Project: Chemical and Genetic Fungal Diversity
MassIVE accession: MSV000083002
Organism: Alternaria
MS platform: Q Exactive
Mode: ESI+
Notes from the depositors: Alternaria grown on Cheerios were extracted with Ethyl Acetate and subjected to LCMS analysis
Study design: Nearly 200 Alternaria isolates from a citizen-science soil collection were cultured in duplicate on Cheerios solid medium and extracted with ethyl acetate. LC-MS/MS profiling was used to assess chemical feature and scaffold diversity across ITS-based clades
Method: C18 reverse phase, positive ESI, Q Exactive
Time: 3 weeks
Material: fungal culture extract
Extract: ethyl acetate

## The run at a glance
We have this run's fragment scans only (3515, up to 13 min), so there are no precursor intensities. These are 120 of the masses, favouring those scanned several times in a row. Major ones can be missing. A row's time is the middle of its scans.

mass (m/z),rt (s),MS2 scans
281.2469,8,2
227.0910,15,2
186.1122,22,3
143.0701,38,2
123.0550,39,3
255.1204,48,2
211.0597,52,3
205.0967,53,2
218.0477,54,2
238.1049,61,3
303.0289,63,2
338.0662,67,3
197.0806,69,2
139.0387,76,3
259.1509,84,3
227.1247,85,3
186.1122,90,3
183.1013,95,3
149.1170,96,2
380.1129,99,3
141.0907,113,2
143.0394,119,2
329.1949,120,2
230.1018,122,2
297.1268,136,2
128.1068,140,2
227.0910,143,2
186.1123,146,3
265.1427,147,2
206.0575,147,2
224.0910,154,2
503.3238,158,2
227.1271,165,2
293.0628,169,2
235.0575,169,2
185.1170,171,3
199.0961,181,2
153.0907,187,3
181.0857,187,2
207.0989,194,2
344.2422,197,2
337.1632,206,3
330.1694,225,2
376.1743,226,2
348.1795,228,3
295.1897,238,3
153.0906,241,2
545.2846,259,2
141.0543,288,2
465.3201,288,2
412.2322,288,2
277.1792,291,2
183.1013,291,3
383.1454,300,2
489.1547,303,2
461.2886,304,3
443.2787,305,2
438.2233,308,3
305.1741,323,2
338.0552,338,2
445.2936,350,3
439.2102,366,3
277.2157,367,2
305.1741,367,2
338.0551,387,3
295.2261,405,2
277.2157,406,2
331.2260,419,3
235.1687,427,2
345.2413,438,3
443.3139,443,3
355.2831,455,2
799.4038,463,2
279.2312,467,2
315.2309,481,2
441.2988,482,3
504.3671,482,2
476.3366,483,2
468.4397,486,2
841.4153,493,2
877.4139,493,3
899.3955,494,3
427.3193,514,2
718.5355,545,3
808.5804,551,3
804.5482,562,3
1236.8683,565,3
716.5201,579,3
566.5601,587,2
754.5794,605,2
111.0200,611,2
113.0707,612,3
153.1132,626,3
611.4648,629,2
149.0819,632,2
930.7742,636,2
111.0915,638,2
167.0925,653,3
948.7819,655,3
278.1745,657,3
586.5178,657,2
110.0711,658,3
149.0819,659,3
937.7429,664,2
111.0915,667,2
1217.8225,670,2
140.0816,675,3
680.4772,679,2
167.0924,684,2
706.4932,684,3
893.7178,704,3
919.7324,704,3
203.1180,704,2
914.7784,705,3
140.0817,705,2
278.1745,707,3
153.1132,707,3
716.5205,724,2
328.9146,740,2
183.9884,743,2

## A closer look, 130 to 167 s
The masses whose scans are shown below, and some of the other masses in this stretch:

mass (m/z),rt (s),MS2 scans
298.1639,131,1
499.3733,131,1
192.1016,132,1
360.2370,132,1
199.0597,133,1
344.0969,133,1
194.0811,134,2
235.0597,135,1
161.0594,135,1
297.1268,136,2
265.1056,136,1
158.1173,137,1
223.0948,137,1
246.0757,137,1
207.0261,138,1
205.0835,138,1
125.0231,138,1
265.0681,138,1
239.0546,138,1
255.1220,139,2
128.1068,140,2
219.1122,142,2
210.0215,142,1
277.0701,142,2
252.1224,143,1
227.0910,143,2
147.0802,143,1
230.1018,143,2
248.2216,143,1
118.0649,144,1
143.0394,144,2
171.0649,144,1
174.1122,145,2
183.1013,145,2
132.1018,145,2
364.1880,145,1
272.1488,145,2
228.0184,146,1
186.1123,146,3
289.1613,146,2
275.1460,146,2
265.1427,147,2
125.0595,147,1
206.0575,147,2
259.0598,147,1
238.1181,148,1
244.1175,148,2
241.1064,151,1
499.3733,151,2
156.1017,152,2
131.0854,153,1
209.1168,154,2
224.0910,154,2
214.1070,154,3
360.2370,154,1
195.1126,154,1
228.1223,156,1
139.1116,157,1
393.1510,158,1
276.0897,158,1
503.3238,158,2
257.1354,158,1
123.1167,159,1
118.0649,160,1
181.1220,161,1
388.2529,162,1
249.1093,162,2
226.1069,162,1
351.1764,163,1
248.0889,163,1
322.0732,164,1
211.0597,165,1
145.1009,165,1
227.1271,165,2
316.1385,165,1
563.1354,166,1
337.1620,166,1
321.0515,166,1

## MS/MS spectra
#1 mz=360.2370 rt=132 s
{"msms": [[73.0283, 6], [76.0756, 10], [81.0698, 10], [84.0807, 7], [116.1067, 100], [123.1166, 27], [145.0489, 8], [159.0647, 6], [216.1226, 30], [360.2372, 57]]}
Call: Likely formula C18H33NO6 ([M+H]+, ion C18H34NO6+). (p = 0.95).
Assigned peaks:
360.2372 C18H34NO6+ precursor
216.1226 C10H18NO4+
159.0647 C7H11O4+
145.0489 C6H9O4+
123.1166 C9H15+
116.1067 C6H14NO+
84.0807 C5H10N+
81.0698 C6H9+
76.0756 C3H10NO+
73.0283 C3H5O2+

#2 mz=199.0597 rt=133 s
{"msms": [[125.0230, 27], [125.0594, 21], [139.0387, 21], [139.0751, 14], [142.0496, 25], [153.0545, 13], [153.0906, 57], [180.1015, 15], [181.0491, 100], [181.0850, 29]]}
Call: Composition C9H11O5+; not identified further. (p = 1.00).
Assigned peaks:
181.0491 C9H9O4+ (H2O lost)
153.0545 C8H9O3+ (CH2O2 lost)
139.0387 C7H7O3+ (C2H4O2 lost)
125.0594 C7H9O2+ (C2H2O3 lost)
125.0230 C6H5O3+ (C3H6O2 lost)

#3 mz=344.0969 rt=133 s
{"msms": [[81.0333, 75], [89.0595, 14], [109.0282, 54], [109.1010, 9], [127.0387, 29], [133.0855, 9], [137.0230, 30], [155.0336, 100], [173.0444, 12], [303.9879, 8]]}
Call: Composition C14H18NO9+; not identified further. (p = 0.98).
Assigned peaks:
173.0444 C7H9O5+
155.0336 C7H7O4+
137.0230 C7H5O3+
133.0855 C6H13O3+
127.0387 C6H7O3+
109.1010 C8H13+
109.0282 C6H5O2+
89.0595 C4H9O2+
81.0333 C5H5O+

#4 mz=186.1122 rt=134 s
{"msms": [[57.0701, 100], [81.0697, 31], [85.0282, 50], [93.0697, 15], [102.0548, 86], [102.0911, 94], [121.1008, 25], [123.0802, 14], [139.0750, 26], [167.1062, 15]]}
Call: Likely formula C9H15NO3 ([M+H]+, ion C9H16NO3+). (p = 0.82).
Assigned peaks:
139.0750 C8H11O2+ (CH5NO lost)
123.0802 C8H11O+ (CH5NO2 lost)
102.0911 C5H12NO+ (C4H4O2 lost)
102.0548 C4H8NO2+ (C5H8O lost)
93.0697 C7H9+ (C2H7NO3 lost)
85.0282 C4H5O2+
81.0697 C6H9+
57.0701 C4H9+
Structure candidates for C9H15NO3 [M+H]+, most likely first:
CC(=O)CC(=O)NC(=O)CC(C)C (in silico) 7%
2-methyl-N-(3-oxobutanoyl)butanamide, CCC(C)C(=O)NC(=O)CC(C)=O 6%
N-(3-oxobutanoyl)pentanamide, CCCCC(=O)NC(=O)CC(C)=O 4%
none of these 83%

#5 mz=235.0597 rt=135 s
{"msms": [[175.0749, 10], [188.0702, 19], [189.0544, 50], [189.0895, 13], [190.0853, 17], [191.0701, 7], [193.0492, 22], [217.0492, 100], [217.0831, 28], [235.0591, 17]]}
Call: Likely formula C12H10O5 ([M+H]+, ion C12H11O5+). (p = 0.91).
Assigned peaks:
235.0591 C12H11O5+ precursor
217.0492 C12H9O4+ (H2O lost)
193.0492 C10H9O4+ (C2H2O lost)
191.0701 C11H11O3+ (CO2 lost)
189.0544 C11H9O3+ (CH2O2 lost)
Structure candidates for C12H10O5 [M+H]+, most likely first:
Cc1cc(=O)c2c(CC(=O)O)cc(O)cc2o1 12%
Anhydrobrazilic Acid, COc1ccc2c(=O)c(CC(=O)O)coc2c1 8%
6-acetyl-5,7-dihydroxy-2-methylchromen-4-one, CC(=O)c1c(O)cc2oc(C)cc(=O)c2c1O 4%
none of these 76%

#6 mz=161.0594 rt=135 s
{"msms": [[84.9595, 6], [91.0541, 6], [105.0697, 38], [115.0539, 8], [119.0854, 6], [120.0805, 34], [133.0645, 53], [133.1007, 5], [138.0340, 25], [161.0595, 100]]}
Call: Precursor loses CO to 133.0645, CH2O2 to 115.0539. Fragments with one fitting formula: 115.0539 C9H7+, 105.0697 C8H9+, 91.0541 C7H7+.

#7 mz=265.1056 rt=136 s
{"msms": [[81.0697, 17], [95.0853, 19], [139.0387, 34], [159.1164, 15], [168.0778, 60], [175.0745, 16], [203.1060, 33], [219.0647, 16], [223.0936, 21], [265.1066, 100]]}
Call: Likely formula C14H16O5 ([M+H]+, ion C14H17O5+). (p = 0.76).
Assigned peaks:
265.1066 C14H17O5+ precursor
219.0647 C12H11O4+ (C2H6O lost)
203.1060 C13H15O2+ (CH2O3 lost)
175.0745 C11H11O2+ (C3H6O3 lost)
168.0778 C9H12O3+•
159.1164 C12H15+
139.0387 C7H7O3+
95.0853 C7H11+
81.0697 C6H9+
Structure candidates for C14H16O5 [M+H]+, most likely first:
COc1cc(C(C)C2OC(=O)C=C2C)oc(=O)c1C 28%
Infectopyrone, COc1cc(C(C)=CC(C)=CC(=O)O)oc(=O)c1C 4%
none of these 68%

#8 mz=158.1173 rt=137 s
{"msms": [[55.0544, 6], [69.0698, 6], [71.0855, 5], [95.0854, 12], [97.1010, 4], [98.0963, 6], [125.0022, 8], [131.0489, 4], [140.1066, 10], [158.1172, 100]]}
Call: Composition C8H16NO2+; not identified further. (p = 0.99).
Assigned peaks:
158.1172 C8H16NO2+ precursor
140.1066 C8H14NO+ (H2O lost)
98.0963 C6H12N+ (C2H4O2 lost)
97.1010 C7H13+ (CH3NO2 lost)
95.0854 C7H11+ (CH5NO2 lost)
71.0855 C5H11+ (C3H5NO2 lost)
69.0698 C5H9+ (C3H7NO2 lost)
55.0544 C4H7+

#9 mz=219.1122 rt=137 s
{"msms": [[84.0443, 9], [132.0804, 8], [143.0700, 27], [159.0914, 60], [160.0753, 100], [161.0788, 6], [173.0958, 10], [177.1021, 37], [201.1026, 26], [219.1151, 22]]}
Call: [M+H]+ of C12H14N2O2; a weak lead is N-Acetylserotonin, CC(=O)NCCc1c[nH]c2ccc(O)cc12 or something close to it. (p = 0.51).
Assigned peaks:
201.1026 C12H13N2O+ (H2O lost)
177.1021 C10H13N2O+ (C2H2O lost)
160.0753 C10H10NO+ (C2H5NO lost)
159.0914 C10H11N2+ (C2H4O2 lost)
132.0804 C9H10N+ (C3H5NO2 lost)
84.0443 C4H6NO+
Structure candidates for C12H14N2O2 [M+H]+, most likely first:
N-Acetylserotonin, CC(=O)NCCc1c[nH]c2ccc(O)cc12 8%
N-[2-(2-oxo-1,3-dihydroindol-3-yl)ethyl]acetamide, CC(=O)NCCC1C(=O)Nc2ccccc21 8%
1-acetyl-1,2,3,3a,8,8ahexahydropyrrolo[2,3-b]indol-3a-ol, CC(=O)N1CCC2(O)c3ccccc3NC12 4%
none of these 80%

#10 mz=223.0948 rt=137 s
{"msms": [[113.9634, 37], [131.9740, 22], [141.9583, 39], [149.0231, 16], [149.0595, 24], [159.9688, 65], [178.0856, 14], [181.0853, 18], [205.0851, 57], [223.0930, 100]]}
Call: Precursor loses H2O to 205.0851, C2H2O to 181.0853.

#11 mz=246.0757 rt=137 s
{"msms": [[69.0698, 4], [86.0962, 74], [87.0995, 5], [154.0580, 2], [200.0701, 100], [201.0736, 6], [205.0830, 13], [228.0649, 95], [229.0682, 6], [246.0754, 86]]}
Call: Likely formula C13H11NO4 ([M+H]+, ion C13H12NO4+). (p = 0.76).
Assigned peaks:
246.0754 C13H12NO4+ precursor
228.0649 C13H10NO3+ (H2O lost)
200.0701 C12H10NO2+ (CH2O2 lost)

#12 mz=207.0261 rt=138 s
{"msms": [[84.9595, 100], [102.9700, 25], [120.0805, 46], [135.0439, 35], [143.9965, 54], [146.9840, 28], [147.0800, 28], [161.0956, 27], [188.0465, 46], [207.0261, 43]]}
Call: Unassigned.

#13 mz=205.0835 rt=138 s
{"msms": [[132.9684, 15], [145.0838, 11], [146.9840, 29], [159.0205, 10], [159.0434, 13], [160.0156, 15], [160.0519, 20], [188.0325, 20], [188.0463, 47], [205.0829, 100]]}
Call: Ion formula probably C10H14NaO3+. A better scan would help confirm this. Some main peaks are unassigned, so the spectrum may be mixed.

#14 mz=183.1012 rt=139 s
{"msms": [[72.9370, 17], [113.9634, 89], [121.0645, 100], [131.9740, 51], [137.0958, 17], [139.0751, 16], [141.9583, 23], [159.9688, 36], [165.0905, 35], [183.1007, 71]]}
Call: Composition C10H15O3+; not identified further. (p = 1.00).
Assigned peaks:
183.1007 C10H15O3+ precursor
165.0905 C10H13O2+ (H2O lost)
139.0751 C8H11O2+ (C2H4O lost)
137.0958 C9H13O+ (CH2O2 lost)
121.0645 C8H9O+ (C2H6O2 lost)

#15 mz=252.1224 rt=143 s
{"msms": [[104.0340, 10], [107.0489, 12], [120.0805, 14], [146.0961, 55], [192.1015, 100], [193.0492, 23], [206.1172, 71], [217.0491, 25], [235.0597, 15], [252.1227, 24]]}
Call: Likely formula C13H17NO4 ([M+H]+, ion C13H18NO4+). (p = 0.99). Class: Carboxylic acids and derivatives.
Assigned peaks:
252.1227 C13H18NO4+ precursor
206.1172 C12H16NO2+ (CH2O2 lost)
193.0492 C10H9O4+ (C3H9N lost)
192.1015 C11H14NO2+ (C2H4O2 lost)
146.0961 C10H12N+
120.0805 C8H10N+
107.0489 C7H7O+
104.0340 C3H6NO3+

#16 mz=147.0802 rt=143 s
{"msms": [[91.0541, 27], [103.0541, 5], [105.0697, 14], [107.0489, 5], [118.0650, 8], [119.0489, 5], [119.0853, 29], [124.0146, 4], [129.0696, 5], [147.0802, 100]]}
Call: Composition C10H11O+; not identified further. (p = 1.00).
Assigned peaks:
147.0802 C10H11O+ precursor
129.0696 C10H9+ (H2O lost)
119.0853 C9H11+ (CO lost)
119.0489 C8H7O+ (C2H4 lost)
107.0489 C7H7O+ (C3H4 lost)
105.0697 C8H9+ (C2H2O lost)
103.0541 C8H7+ (C2H4O lost)
91.0541 C7H7+ (C3H4O lost)

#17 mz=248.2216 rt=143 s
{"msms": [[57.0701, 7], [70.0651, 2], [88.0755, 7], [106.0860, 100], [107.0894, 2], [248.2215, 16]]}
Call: Composition C13H30NO3+; not identified further. (p = 0.99). Class: Organonitrogen compounds.
Assigned peaks:
248.2215 C13H30NO3+ precursor
106.0860 C4H12NO2+
88.0755 C4H10NO+
57.0701 C4H9+

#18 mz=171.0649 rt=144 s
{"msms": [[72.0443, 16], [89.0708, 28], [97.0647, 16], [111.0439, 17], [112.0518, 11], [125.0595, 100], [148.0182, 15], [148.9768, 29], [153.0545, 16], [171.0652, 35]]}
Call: Likely formula C8H10O4 ([M+H]+, ion C8H11O4+). (p = 0.99).
Assigned peaks:
171.0652 C8H11O4+ precursor
153.0545 C8H9O3+ (H2O lost)
125.0595 C7H9O2+ (CH2O2 lost)
111.0439 C6H7O2+ (C2H4O2 lost)
97.0647 C6H9O+ (C2H2O3 lost)
Structure candidates for C8H10O4 [M+H]+, most likely first:
Penicillic acid, C=C(C)C(=O)C(=CC(=O)O)OC 8%
5-hydroxy-4-methoxy-5-prop-1-en-2-ylfuran-2-one, C=C(C)C1(O)OC(=O)C=C1OC 6%
none of these 86%

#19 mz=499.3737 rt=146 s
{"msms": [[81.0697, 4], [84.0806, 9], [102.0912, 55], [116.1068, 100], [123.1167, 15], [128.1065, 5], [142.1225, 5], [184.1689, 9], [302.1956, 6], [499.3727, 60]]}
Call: Likely formula C27H50N2O6 ([M+H]+, ion C27H51N2O6+). (p = 0.97).
Assigned peaks:
499.3727 C27H51N2O6+ precursor
302.1956 C15H28NO5+
184.1689 C11H22NO+
142.1225 C8H16NO+
128.1065 C7H14NO+
123.1167 C9H15+
116.1068 C6H14NO+
102.0912 C5H12NO+
84.0806 C5H10N+
81.0697 C6H9+

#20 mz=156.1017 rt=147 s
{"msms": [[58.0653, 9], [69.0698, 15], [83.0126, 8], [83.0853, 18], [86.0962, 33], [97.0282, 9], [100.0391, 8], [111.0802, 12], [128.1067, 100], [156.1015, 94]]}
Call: Likely formula C8H13NO2 ([M+H]+, ion C8H14NO2+). (p = 0.95).
Assigned peaks:
156.1015 C8H14NO2+ precursor
128.1067 C7H14NO+ (CO lost)
111.0802 C7H11O+ (CH3NO lost)
100.0391 C4H6NO2+ (C4H8 lost)
97.0282 C5H5O2+ (C3H9N lost)
86.0962 C5H12N+ (C3H2O2 lost)
83.0853 C6H11+ (C2H3NO2 lost)
83.0126 C4H3O2+ (C4H11N lost)
69.0698 C5H9+ (C3H5NO2 lost)
58.0653 C3H8N+ (C5H6O2 lost)
Structure candidates for C8H13NO2 [M+H]+, most likely first:
Bemegride, CCC1(C)CC(=O)NC(=O)C1 9%
3-hydroxy-2-(2-methylpropyl)-1,2-dihydropyrrol-5-one, CC(C)CC1NC(=O)C=C1O 9%
3-butan-2-ylpyrrolidine-2,5-dione, CCC(C)C1CC(=O)NC1=O 9%
none of these 73%

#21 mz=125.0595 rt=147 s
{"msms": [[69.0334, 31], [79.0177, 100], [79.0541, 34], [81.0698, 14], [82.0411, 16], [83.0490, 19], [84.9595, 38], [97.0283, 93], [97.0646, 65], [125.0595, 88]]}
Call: Composition C7H9O2+; not identified further. (p = 1.00).
Assigned peaks:
125.0595 C7H9O2+ precursor
97.0646 C6H9O+ (CO lost)
97.0283 C5H5O2+ (C2H4 lost)
83.0490 C5H7O+ (C2H2O lost)
81.0698 C6H9+ (CO2 lost)
79.0541 C6H7+ (CH2O2 lost)
79.0177 C5H3O+ (C2H6O lost)
69.0334 C4H5O+ (C3H4O lost)

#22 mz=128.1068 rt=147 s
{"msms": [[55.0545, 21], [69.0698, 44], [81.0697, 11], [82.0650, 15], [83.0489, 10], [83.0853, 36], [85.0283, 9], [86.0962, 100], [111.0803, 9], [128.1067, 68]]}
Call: Composition C7H14NO+; not identified further. (p = 1.00).
Assigned peaks:
128.1067 C7H14NO+ precursor
111.0803 C7H11O+ (NH3 lost)
86.0962 C5H12N+ (C2H2O lost)
83.0853 C6H11+ (CH3NO lost)
83.0489 C5H7O+ (C2H7N lost)
82.0650 C5H8N+ (C2H6O lost)
81.0697 C6H9+ (CH5NO lost)
69.0698 C5H9+ (C2H5NO lost)
55.0545 C4H7+ (C3H7NO lost)
Structure candidates, most likely first:
3-Amino-5-methylhexanoic acid, CC(C)CC(N)CC(=O)O as [M+H-H2O]+ 24%
4-butylazetidin-2-one, CCCCC1CC(=O)N1 as [M+H]+ 5%
3-Amino-4-methylhexanoic acid, CCC(C)C(N)CC(=O)O as [M+H-H2O]+ 4%
4-(2-methylpropyl)azetidin-2-one, CC(C)CC1CC(=O)N1 as [M+H]+ 3%
none of these 64%

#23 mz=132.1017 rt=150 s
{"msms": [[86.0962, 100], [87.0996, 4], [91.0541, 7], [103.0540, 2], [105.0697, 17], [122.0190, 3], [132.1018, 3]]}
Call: Likely formula C6H13NO2 ([M+H]+, ion C6H14NO2+). (p = 1.00).
Assigned peaks:
132.1018 C6H14NO2+ precursor
86.0962 C5H12N+ (CH2O2 lost)
Structure candidates for C6H13NO2 [M+H]+, most likely first:
Leucine, CC(C)CC(N)C(=O)O 15%
Isoleucine, CCC(C)C(N)C(=O)O 4%
Norleucine, CCCCC(N)C(=O)O 4%
none of these 77%

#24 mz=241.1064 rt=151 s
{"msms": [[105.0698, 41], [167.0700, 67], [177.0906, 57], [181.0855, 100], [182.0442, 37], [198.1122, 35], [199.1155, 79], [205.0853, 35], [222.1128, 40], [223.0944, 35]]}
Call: Likely formula C12H16O5 ([M+H]+, ion C12H17O5+). (p = 0.93).
Assigned peaks:
205.0853 C12H13O3+ (2 H2O lost)
181.0855 C10H13O3+ (C2H4O2 lost)
177.0906 C11H13O2+ (CH2O2 + H2O lost)
167.0700 C9H11O3+ (C3H6O2 lost)
105.0698 C8H9+

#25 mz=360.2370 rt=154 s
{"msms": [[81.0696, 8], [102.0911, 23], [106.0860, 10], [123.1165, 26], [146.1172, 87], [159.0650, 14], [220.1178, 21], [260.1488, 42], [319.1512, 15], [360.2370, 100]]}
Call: Likely formula C18H33NO6 ([M+H]+, ion C18H34NO6+). (p = 0.98).
Assigned peaks:
360.2370 C18H34NO6+ precursor
260.1488 C12H22NO5+
220.1178 C9H18NO5+
159.0650 C7H11O4+
146.1172 C7H16NO2+
123.1165 C9H15+
106.0860 C4H12NO2+
102.0911 C5H12NO+
81.0696 C6H9+
Structure candidates for C18H33NO6 [M+H]+, most likely first:
COC(=O)CCC(=O)OCCOCCN1C(C)(C)CC(O)CC1(C)C (in silico) 13%
COC(=O)CCC(=O)OC1CC(C)(C)N(OCC(C)(C)O)C(C)(C)C1 7%
none of these 80%

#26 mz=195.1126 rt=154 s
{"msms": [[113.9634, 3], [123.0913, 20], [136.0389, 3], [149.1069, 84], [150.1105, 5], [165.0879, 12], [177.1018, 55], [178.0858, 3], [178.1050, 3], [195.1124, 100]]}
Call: Composition C10H15N2O2+; not identified further. (p = 0.99).
Assigned peaks:
195.1124 C10H15N2O2+ precursor
177.1018 C10H13N2O+ (H2O lost)
149.1069 C9H13N2+ (CH2O2 lost)
123.0913 C7H11N2+ (C3H4O2 lost)
Structure candidates for C10H14N2O2 [M+H]+, most likely first:
3-ethyl-4-(1H-imidazol-5-ylmethyl)oxolan-2-one, CCC1C(=O)OCC1Cc1cnc[nH]1 11%
Laccarin, CC(O)=C1C(O)=NC2C1=NCCC2C 7%
3-(4,5,6,7-tetrahydro-1H-benzimidazol-2-yl)propanoic acid, O=C(O)CCc1nc2c([nH]1)CCCC2 4%
none of these 78%

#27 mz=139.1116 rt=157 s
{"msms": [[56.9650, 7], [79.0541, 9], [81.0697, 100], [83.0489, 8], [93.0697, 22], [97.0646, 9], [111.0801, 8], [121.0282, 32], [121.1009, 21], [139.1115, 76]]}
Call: Composition C9H15O+; not identified further. (p = 1.00).
Assigned peaks:
139.1115 C9H15O+ precursor
121.1009 C9H13+ (H2O lost)
111.0801 C7H11O+ (C2H4 lost)
97.0646 C6H9O+ (C3H6 lost)
93.0697 C7H9+ (C2H6O lost)
83.0489 C5H7O+ (C4H8 lost)
81.0697 C6H9+ (C3H6O lost)
79.0541 C6H7+ (C3H8O lost)

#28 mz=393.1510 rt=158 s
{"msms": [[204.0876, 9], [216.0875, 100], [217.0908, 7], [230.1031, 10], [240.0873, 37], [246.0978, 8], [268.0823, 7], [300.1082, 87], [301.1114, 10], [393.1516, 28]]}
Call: Tentatively COC(=O)NC(C(=O)OC)C(O)Cc1c(C)nc2n(C)c3nc[nH]c3c(=O)n12 (C16H20N6O6, [M+H]+). (p = 0.67).
Assigned peaks:
393.1516 C16H21N6O6+ precursor
300.1082 C14H14N5O3+ (C2H7NO3 lost)
268.0823 C13H10N5O2+
246.0978 C11H12N5O2+
240.0873 C12H10N5O+
230.1031 C11H12N5O+
216.0875 C10H10N5O+
204.0876 C9H10N5O+
Structure candidates for C16H20N6O6 [M+H]+, most likely first:
COC(=O)NC(C(=O)OC)C(O)Cc1c(C)nc2n(C)c3nc[nH]c3c(=O)n12 67%
COC(=O)NC(CC(O)c1c(C)nc2n(C)c3nc[nH]c3c(=O)n12)C(=O)OC (in silico) 3%
none of these 30%

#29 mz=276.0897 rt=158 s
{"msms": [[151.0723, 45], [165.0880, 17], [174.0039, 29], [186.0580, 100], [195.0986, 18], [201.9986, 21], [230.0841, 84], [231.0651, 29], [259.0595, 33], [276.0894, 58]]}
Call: Likely calcium adduct ion: CaC13H18NO3+. (p = 0.56)

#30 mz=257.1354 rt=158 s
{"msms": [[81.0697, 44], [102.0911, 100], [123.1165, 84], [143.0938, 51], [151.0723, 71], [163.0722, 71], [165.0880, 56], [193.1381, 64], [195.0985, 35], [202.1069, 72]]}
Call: Fragments with one fitting formula: 102.0911 C5H12NO+, 81.0697 C6H9+.

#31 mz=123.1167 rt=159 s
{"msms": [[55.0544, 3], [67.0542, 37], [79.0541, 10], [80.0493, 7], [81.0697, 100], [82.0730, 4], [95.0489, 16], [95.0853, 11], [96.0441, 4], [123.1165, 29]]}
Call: Composition C9H15+; not identified further. (p = 1.00).
Assigned peaks:
123.1165 C9H15+ precursor
95.0853 C7H11+ (C2H4 lost)
81.0697 C6H9+ (C3H6 lost)
79.0541 C6H7+ (C3H8 lost)
67.0542 C5H7+ (C4H8 lost)

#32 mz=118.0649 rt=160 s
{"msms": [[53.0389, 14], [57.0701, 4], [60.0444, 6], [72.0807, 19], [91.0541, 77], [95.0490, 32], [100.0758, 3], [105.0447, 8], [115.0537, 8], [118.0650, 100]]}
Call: Ion formula probably C8H8N+. A better scan would help confirm this. (p = 0.73).
Assigned peaks:
118.0650 C8H8N+ precursor
91.0541 C7H7+ (HCN lost)
53.0389 C4H5+ (C4H3N lost)

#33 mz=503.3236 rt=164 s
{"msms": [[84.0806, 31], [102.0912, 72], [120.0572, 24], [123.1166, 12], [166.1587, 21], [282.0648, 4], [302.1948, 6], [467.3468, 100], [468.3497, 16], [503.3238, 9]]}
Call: Precursor loses HCl to 467.3468. Fragments with one fitting formula: 166.1587 C11H20N+, 123.1166 C9H15+, 102.0912 C5H12NO+, 84.0806 C5H10N+.

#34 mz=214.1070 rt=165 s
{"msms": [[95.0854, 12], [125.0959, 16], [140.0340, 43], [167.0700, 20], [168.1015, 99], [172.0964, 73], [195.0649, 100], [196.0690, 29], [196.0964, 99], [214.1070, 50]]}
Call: Composition C10H16NO4+; not identified further. (p = 0.99).
Assigned peaks:
214.1070 C10H16NO4+ precursor
196.0964 C10H14NO3+ (H2O lost)
172.0964 C8H14NO3+ (C2H2O lost)
168.1015 C9H14NO2+ (CH2O2 lost)
167.0700 C9H11O3+ (CH5NO lost)
140.0340 C6H6NO3+ (C4H10O lost)
125.0959 C8H13O+ (C2H3NO3 lost)
95.0854 C7H11+

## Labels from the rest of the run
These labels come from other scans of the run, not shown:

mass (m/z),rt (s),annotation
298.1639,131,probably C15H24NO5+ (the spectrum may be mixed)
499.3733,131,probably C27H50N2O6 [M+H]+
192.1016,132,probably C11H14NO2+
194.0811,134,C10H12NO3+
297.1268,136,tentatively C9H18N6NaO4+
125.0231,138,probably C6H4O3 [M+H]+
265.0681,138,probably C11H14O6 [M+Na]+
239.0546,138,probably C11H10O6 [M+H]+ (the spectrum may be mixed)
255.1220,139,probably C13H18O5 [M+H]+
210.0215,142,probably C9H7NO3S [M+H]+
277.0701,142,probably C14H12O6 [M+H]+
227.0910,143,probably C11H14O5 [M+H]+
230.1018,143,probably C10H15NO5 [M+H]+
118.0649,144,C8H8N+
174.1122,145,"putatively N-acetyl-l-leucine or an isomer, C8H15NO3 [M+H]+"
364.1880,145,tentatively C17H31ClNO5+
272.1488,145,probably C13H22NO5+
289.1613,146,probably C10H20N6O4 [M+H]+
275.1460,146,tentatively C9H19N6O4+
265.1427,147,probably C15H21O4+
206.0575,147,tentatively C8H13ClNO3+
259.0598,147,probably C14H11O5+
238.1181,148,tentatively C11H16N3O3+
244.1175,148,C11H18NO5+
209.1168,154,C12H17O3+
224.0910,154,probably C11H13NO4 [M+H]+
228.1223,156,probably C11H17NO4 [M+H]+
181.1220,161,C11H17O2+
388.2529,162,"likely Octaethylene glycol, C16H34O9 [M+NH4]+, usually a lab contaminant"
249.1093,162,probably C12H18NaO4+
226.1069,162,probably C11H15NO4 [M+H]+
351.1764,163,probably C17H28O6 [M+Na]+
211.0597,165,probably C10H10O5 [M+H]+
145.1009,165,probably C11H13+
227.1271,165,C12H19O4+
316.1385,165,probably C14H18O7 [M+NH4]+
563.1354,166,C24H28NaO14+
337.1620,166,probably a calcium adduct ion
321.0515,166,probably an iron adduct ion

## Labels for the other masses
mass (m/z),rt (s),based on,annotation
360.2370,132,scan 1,probably C18H33NO6 [M+H]+
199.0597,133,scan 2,C9H11O5+
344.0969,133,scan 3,C14H18NO9+
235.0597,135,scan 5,probably C12H10O5 [M+H]+
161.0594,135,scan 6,unknown
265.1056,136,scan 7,probably C14H16O5 [M+H]+
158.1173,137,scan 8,C8H16NO2+
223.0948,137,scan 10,unknown
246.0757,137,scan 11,probably C13H11NO4 [M+H]+
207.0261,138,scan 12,unknown
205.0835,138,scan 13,tentatively C10H14NaO3+ (the spectrum may be mixed)
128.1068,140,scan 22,C7H14NO+
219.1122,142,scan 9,"tentatively N-Acetylserotonin or an isomer, C12H14N2O2 [M+H]+"
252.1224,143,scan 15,probably C13H17NO4 [M+H]+
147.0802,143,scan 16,C10H11O+
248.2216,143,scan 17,C13H30NO3+
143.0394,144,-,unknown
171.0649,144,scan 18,probably C8H10O4 [M+H]+
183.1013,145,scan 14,C10H15O3+
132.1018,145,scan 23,probably C6H13NO2 [M+H]+
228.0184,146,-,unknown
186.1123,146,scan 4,probably C9H15NO3 [M+H]+
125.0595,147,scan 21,C7H9O2+
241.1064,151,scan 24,probably C12H16O5 [M+H]+
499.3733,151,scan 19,probably C27H50N2O6 [M+H]+
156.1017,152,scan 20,probably C8H13NO2 [M+H]+
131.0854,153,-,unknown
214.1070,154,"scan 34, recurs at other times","C10H16NO4+ (perhaps background, or a peak's tail)"
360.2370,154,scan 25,probably C18H33NO6 [M+H]+
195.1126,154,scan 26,C10H15N2O2+
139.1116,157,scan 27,C9H15O+
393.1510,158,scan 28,"tentatively COC(=O)NC(C(=O)OC)C(O)Cc1c(C)nc2n(C)c3nc[nH]c3c(=O)n12, C16H20N6O6 [M+H]+"
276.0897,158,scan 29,probably a calcium adduct ion
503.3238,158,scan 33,unknown
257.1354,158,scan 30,unknown
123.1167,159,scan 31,C9H15+
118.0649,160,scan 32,tentatively C8H8N+
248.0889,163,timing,probably [M+Na]+ of the molecule that gives 226.1069 (C11H15NO4)
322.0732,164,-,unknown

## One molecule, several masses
- At 162 s, 2 masses probably come from one molecule, C11H15NO4: 226.1069 [M+H]+ and 248.0889 [M+Na]+.